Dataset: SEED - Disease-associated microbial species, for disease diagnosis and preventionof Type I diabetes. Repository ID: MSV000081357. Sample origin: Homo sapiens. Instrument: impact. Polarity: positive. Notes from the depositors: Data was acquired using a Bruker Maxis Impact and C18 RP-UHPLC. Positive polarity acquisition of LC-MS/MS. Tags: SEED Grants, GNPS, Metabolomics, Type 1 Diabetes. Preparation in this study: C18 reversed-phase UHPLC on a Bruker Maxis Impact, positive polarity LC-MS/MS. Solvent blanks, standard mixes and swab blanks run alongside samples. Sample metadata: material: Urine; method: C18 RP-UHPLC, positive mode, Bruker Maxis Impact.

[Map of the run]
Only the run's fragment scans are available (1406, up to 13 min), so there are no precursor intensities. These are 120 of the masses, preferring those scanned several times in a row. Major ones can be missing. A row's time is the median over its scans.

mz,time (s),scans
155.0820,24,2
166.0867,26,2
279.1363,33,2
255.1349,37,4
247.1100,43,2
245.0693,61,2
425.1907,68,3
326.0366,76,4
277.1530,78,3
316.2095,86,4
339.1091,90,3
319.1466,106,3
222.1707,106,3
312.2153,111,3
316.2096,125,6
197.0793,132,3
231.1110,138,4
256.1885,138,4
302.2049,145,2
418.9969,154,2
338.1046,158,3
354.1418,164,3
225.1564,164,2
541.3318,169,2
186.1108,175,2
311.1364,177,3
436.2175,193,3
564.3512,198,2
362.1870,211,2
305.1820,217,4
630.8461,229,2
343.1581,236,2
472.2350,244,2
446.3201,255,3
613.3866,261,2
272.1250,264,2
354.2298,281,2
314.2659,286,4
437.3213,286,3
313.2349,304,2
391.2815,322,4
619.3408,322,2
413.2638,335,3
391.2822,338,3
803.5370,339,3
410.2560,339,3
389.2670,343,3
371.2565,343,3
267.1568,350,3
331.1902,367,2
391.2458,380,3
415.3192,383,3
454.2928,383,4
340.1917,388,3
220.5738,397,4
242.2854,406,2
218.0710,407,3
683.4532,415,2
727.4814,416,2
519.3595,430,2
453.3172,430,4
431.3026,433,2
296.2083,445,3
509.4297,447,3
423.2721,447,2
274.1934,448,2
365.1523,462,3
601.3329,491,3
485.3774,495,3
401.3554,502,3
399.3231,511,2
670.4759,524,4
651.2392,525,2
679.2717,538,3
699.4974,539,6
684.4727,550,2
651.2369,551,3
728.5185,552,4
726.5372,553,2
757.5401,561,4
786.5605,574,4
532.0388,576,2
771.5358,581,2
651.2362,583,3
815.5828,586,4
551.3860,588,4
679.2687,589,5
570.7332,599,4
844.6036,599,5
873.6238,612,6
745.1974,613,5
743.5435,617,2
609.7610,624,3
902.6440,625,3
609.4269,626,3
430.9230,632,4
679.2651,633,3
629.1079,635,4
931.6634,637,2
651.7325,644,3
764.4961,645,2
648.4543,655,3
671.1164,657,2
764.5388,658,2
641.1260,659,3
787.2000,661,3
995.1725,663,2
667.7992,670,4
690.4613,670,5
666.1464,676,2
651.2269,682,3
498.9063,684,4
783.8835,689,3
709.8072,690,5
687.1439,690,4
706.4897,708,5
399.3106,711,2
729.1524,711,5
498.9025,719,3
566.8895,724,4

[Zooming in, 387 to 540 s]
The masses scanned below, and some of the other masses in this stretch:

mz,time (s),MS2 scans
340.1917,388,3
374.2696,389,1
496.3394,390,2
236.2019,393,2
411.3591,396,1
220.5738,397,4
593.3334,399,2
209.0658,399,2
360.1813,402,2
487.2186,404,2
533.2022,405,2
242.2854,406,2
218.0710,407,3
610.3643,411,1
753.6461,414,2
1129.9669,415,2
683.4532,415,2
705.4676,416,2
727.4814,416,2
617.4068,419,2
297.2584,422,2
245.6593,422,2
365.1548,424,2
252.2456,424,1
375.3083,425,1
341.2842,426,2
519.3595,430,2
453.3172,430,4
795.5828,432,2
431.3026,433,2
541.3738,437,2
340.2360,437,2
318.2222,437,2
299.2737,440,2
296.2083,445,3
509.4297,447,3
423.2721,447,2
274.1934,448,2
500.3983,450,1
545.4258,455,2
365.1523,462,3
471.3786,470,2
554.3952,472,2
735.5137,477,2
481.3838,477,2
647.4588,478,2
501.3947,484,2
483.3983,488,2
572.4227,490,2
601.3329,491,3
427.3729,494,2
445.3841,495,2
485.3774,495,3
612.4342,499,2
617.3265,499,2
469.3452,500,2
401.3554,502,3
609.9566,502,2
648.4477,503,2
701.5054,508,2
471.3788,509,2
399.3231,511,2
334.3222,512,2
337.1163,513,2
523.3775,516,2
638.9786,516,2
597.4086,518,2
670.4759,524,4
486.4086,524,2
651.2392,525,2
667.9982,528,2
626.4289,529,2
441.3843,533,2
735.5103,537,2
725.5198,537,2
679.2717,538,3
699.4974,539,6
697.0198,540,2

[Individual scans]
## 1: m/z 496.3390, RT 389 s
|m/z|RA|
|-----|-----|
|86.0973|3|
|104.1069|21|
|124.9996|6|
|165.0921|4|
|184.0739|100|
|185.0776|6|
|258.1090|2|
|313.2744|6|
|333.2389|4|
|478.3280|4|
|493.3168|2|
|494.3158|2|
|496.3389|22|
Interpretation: [M+H]+ of LPC 16:0, C24H50NO7P (rule-based lipid annotation).
Annotated peaks:
  104.1069: C5H14NO+
  124.9996: C2H6O4P+
  165.0921: C10H13O2+
  313.2744: C19H37O3+
  496.3389: C24H51NO7P+ precursor

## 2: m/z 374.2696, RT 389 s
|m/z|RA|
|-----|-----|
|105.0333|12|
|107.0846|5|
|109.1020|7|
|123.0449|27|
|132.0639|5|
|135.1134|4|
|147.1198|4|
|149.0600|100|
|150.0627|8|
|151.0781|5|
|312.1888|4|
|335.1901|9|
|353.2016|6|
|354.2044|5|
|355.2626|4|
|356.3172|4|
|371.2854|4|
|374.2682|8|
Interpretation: Ion formula probably C23H36NO3+. A better scan would help confirm this. Confidence 0.76.
Annotated peaks:
  105.0333: C7H5O+
  107.0846: C8H11+
  109.1020: C8H13+
  123.0449: C7H7O2+
  132.0639: C5H10NO3+
  149.0600: C9H9O2+
  374.2682: C23H36NO3+ precursor

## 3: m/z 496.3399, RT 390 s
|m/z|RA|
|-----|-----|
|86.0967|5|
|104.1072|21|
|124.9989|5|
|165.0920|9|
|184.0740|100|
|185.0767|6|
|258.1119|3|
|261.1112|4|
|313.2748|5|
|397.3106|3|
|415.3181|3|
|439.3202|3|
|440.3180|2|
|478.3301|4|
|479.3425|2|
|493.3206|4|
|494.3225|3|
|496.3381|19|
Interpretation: Composition C24H51NO7P+; not identified further. Confidence 0.99.
Annotated peaks:
  86.0967: C5H12N+
  104.1072: C5H14NO+
  124.9989: C2H6O4P+
  165.0920: C10H13O2+
  313.2748: C19H37O3+
  496.3381: C24H51NO7P+ precursor

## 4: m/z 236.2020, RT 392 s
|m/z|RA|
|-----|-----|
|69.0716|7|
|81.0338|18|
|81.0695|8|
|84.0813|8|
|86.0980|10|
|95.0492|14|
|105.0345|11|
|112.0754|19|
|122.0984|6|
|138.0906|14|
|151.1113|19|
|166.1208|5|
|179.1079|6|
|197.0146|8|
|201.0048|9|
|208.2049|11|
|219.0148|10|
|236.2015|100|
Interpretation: Tentatively the lipid FA 10:2 amide of piperidine (C15H25NO, [M+H]+). Confidence 0.56.
Annotated peaks:
  81.0338: C5H5O+
  81.0695: C6H9+
  84.0813: C5H10N+
  86.0980: C5H12N+
  95.0492: C6H7O+
  105.0345: C7H5O+
  112.0754: C6H10NO+
  138.0906: C8H12NO+ loss of C7H14
  151.1113: C10H15O+ loss of C5H11N
  166.1208: C10H16NO+ loss of C5H10
  208.2049: C14H26N+ loss of CO
  236.2015: C15H26NO+ precursor

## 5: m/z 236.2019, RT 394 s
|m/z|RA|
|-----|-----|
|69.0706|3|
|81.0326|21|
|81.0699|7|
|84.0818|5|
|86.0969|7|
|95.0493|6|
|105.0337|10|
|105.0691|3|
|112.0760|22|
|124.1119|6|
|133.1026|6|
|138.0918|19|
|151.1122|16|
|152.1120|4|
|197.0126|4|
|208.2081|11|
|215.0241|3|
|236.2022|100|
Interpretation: Tentatively the lipid FA 10:2 amide of piperidine (C15H25NO, [M+H]+). Confidence 0.56.
Annotated peaks:
  69.0706: C5H9+
  81.0326: C5H5O+
  81.0699: C6H9+
  84.0818: C5H10N+
  86.0969: C5H12N+
  95.0493: C6H7O+
  105.0337: C7H5O+
  105.0691: C8H9+
  112.0760: C6H10NO+
  124.1119: C8H14N+
  133.1026: C10H13+
  138.0918: C8H12NO+ loss of C7H14
  151.1122: C10H15O+ loss of C5H11N
  236.2022: C15H26NO+ precursor

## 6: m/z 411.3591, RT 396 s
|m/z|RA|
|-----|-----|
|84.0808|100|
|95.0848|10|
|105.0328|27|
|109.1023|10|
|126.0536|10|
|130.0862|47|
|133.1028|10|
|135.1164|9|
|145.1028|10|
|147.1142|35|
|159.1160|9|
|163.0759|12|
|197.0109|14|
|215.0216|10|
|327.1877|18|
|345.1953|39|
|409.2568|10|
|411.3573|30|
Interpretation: Likely the lipid FA 18:1 amide of lysine (C24H46N2O3, [M+H]+). Confidence 0.74.
Annotated peaks:
  84.0808: C5H10N+
  95.0848: C7H11+
  105.0328: C7H5O+
  109.1023: C8H13+
  126.0536: C6H8NO2+
  130.0862: C6H12NO2+
  135.1164: C10H15+
  147.1142: C6H15N2O2+
  159.1160: C12H15+
  163.0759: C10H11O2+
  411.3573: C24H47N2O3+ precursor

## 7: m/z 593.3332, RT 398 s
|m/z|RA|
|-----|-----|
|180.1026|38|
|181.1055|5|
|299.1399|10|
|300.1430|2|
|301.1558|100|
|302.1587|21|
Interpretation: Composition C33H45N4O6+; not identified further. Confidence 1.00.
Annotated peaks:
  180.1026: C10H14NO2+

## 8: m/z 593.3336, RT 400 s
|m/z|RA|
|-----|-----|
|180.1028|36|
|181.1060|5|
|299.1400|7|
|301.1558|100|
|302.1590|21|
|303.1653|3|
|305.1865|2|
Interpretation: Composition C33H45N4O6+; not identified further. Confidence 1.00.
Annotated peaks:
  180.1028: C10H14NO2+

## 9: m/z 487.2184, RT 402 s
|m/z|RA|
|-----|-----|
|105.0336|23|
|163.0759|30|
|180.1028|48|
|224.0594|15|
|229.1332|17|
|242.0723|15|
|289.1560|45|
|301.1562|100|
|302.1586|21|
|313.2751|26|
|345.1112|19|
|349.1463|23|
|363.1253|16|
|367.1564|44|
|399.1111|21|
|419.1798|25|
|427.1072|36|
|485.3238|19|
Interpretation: Unknown.

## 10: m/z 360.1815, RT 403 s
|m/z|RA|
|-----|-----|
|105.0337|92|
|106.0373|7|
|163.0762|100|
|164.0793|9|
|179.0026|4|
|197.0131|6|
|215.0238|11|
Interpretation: Ion formula probably C20H26NO5+. Another ion of the same compound would help confirm this. Confidence 0.72.
Annotated peaks:
  105.0337: C7H5O+
  163.0762: C10H11O2+

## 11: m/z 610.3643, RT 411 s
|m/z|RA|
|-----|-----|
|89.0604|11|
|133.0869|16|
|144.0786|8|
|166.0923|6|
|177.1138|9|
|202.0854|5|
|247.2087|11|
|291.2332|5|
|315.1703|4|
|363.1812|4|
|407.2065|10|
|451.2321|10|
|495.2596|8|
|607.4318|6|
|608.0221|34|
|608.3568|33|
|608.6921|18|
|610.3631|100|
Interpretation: Ion formula probably C33H48N5O6+. Another ion of the same compound would help confirm this. Confidence 0.66.
Annotated peaks:
  144.0786: C10H10N+
  202.0854: C12H12NO2+
  291.2332: C19H31O2+
  407.2065: C23H27N4O3+
  610.3631: C33H48N5O6+ precursor

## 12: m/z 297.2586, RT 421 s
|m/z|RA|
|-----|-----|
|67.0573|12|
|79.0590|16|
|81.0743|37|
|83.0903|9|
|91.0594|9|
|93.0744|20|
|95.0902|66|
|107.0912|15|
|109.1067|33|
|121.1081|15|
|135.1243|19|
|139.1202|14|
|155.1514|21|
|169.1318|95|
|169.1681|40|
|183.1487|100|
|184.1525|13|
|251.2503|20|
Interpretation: No annotation.

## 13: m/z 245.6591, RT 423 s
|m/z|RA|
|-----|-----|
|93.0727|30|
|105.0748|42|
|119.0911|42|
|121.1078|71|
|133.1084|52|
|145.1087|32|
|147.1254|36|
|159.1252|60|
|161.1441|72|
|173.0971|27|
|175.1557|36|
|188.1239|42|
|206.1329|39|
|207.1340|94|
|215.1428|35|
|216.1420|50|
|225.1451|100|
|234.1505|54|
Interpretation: Unassigned.

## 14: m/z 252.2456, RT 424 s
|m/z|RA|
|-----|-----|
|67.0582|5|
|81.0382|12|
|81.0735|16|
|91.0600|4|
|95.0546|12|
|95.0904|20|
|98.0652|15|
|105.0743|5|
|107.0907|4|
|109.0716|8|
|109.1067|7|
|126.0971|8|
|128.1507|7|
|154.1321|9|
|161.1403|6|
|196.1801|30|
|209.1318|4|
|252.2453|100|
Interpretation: Not annotated.

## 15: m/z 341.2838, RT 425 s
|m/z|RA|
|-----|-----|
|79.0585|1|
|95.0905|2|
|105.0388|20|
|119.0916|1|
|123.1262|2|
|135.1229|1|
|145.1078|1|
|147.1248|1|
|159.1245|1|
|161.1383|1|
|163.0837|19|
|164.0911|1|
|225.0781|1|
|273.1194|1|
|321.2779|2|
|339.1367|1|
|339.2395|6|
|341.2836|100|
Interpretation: By mass alone: 161.1383 C6H17N4O+.

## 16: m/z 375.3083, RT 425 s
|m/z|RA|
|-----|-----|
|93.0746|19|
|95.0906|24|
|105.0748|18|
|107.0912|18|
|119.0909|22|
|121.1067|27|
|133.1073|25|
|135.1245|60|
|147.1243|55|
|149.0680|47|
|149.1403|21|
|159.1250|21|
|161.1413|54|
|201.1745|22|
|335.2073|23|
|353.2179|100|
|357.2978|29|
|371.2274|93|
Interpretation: Precursor loses H2O to 357.2978. By mass alone: 149.1403 C5H17N4O+, 147.1243 C5H15N4O+.

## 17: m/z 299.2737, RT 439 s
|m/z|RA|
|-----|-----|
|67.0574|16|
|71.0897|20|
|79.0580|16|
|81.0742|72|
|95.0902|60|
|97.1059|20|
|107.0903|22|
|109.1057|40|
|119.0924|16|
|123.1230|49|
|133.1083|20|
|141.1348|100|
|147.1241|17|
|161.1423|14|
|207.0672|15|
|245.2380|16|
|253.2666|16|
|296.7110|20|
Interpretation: Precursor loses CH2O2 to 253.2666.

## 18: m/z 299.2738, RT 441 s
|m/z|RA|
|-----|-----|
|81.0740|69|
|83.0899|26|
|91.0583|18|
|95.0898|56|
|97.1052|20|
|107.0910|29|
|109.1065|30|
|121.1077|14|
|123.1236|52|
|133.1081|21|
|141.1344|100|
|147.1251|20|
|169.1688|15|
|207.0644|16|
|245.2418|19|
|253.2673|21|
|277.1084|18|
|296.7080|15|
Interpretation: Precursor loses CH2O2 to 253.2673, 3 H2O to 245.2418.

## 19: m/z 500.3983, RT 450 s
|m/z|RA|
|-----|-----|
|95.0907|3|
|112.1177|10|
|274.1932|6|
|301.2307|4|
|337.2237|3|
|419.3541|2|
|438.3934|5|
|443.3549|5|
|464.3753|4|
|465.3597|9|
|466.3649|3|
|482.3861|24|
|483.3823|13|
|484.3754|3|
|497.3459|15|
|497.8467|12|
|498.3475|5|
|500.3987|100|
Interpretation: Precursor loses H2O to 482.3861, H2O + NH3 to 465.3597, 2 H2O to 464.3753.

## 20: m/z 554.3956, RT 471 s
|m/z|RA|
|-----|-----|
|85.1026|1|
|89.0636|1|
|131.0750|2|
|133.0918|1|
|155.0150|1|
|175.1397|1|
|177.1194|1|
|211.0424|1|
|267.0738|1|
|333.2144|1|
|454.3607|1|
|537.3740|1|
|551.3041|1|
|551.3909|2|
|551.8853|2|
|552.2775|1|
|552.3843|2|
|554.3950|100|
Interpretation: Precursor loses NH3 to 537.3740. By mass alone: 85.1026 C6H13+.

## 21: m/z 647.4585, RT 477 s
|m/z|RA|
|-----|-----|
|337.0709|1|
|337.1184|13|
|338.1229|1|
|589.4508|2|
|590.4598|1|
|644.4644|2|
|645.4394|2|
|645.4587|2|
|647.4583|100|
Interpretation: Tentative formulas, best first: C35H68O8P+, score 0.12.

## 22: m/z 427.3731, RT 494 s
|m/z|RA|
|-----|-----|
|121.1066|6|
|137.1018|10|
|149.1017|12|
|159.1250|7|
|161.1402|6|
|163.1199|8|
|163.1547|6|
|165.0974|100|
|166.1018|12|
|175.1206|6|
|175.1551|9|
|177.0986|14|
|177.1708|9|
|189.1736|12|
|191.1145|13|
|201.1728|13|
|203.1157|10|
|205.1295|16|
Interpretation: By mass alone: 163.1547 C6H19N4O+, 161.1402 C6H17N4O+.

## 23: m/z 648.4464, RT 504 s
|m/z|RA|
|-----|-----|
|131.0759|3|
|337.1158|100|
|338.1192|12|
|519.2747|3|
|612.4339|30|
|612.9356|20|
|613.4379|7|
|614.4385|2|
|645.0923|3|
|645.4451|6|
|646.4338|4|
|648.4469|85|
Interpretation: Tentative formulas, best first: C34H66NO8S+, score 0.13.

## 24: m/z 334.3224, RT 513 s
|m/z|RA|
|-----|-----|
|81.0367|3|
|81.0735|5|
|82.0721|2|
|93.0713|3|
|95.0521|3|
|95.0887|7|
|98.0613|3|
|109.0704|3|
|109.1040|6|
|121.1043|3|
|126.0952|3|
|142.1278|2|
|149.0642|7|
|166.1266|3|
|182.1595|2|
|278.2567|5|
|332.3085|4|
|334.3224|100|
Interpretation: By mass alone: 98.0613 C5H8NO+, 93.0713 C7H9+.

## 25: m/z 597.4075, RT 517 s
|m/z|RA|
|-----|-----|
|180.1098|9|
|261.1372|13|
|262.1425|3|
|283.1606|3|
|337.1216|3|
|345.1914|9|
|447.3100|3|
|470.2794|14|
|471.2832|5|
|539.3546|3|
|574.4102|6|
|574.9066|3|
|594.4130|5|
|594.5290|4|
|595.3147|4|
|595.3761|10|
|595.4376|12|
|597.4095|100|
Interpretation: Ion formula probably C33H53N6O4+. Confidence 0.52.
Chance of each structure for C33H52N6O4 [M+H]+:
  Cc1nccn1CCCCc1ccc(CC(=O)NC(CO)C(=O)NC(CCCCN)C(=O)NCCC2CCCCC2)cc1: 0.15
  not listed: 0.85
Annotated peaks:
  261.1372: C18H17N2+
  345.1914: C18H25N4O3+
  470.2794: C25H36N5O4+
  539.3546: C31H47N4O4+ loss of C2H6N2
  597.4095: C33H53N6O4+ precursor

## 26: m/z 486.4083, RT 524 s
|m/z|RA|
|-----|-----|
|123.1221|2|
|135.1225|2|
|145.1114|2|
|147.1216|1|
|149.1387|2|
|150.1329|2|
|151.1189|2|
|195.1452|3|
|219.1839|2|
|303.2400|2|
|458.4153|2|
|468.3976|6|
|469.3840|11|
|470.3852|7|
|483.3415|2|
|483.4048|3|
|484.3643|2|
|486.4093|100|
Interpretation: Precursor loses NH3 to 469.3840, H2O to 468.3976, CO to 458.4153. By mass alone: 149.1387 C5H17N4O+.

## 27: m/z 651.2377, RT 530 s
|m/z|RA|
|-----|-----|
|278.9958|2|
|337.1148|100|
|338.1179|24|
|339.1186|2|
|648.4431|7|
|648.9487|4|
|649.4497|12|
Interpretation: Tentative formulas, best first: C35H39O12+, score 0.10.

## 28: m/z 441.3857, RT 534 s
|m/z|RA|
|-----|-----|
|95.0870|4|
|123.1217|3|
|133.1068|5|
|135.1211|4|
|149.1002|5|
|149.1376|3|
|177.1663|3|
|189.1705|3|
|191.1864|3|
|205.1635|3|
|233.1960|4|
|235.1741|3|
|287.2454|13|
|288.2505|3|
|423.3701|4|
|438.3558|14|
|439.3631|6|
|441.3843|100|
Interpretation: By mass alone: 149.1376 C5H17N4O+, 95.0870 C7H11+.

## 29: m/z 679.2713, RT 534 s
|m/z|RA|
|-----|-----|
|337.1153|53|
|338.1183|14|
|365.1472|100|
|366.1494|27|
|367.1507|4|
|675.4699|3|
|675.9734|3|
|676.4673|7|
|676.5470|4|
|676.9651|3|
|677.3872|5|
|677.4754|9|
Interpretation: Tentative formulas, best first: C37H43O12+, score 0.19.

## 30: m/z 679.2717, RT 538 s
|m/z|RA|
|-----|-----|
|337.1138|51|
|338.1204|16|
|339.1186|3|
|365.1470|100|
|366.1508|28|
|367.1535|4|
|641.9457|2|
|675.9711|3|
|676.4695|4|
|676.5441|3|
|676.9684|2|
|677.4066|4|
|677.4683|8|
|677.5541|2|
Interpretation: Tentative formulas, best first: C37H43O12+, score 0.15.

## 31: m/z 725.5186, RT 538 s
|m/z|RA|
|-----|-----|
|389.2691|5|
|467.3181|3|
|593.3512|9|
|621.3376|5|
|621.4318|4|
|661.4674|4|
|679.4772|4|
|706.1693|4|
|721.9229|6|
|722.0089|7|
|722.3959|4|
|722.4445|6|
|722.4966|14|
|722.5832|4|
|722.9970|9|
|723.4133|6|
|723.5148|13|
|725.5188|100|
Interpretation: Precursor loses C2H6O to 679.4772.

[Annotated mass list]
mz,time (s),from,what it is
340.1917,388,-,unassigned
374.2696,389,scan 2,tentatively C23H36NO3+
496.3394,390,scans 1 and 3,"LPC 16:0, C24H50NO7P [M+H]+"
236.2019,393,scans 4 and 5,"tentatively FA 10:2 amide of piperidine, C15H25NO [M+H]+"
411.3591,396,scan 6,"likely FA 18:1 amide of lysine, C24H46N2O3 [M+H]+"
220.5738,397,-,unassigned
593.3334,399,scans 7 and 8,C33H45N4O6+
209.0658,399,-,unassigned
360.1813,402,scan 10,tentatively C20H26NO5+
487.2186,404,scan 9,unassigned
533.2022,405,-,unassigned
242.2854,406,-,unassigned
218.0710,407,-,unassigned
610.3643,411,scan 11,tentatively C33H48N5O6+
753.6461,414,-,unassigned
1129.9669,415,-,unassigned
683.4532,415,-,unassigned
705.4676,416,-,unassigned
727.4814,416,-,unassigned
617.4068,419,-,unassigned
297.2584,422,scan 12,unassigned
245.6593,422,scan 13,unassigned
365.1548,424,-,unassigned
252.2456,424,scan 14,unassigned
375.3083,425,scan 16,unassigned
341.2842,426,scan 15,unassigned
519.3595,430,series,"probably a PEG-type polymer or detergent, in a series with steps of C2H4O"
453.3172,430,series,"probably a PEG-type polymer or detergent, in a series with steps of C2H4O"
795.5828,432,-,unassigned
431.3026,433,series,"probably a PEG-type polymer or detergent, in a series with steps of C2H4O"
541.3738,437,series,"probably a PEG-type polymer or detergent, in a series with steps of C2H4O"
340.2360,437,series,"probably a PEG-type polymer or detergent, in a series with steps of C2H4O"
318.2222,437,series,"probably a PEG-type polymer or detergent, in a series with steps of C2H4O"
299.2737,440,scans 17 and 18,unassigned
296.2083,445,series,"probably a PEG-type polymer or detergent, in a series with steps of C2H4O"
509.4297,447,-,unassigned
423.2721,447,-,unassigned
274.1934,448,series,"probably a PEG-type polymer or detergent, in a series with steps of C2H4O"
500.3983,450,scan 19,unassigned
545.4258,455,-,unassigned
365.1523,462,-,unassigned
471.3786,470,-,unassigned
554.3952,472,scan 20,unassigned
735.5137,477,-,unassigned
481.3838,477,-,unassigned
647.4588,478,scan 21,unassigned
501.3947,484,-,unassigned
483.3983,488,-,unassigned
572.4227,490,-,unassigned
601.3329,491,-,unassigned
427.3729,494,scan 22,unassigned
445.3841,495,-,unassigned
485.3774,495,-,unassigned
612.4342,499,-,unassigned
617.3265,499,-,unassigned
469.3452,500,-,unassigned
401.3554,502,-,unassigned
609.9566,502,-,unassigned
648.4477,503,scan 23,unassigned
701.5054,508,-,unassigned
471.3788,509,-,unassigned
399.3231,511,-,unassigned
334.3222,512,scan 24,unassigned
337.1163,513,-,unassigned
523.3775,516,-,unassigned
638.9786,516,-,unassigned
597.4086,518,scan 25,tentatively C33H53N6O4+
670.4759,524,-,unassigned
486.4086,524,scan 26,unassigned
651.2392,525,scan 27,unassigned
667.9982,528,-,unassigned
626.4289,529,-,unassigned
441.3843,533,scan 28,unassigned
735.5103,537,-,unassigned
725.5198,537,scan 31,unassigned
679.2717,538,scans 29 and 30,unassigned
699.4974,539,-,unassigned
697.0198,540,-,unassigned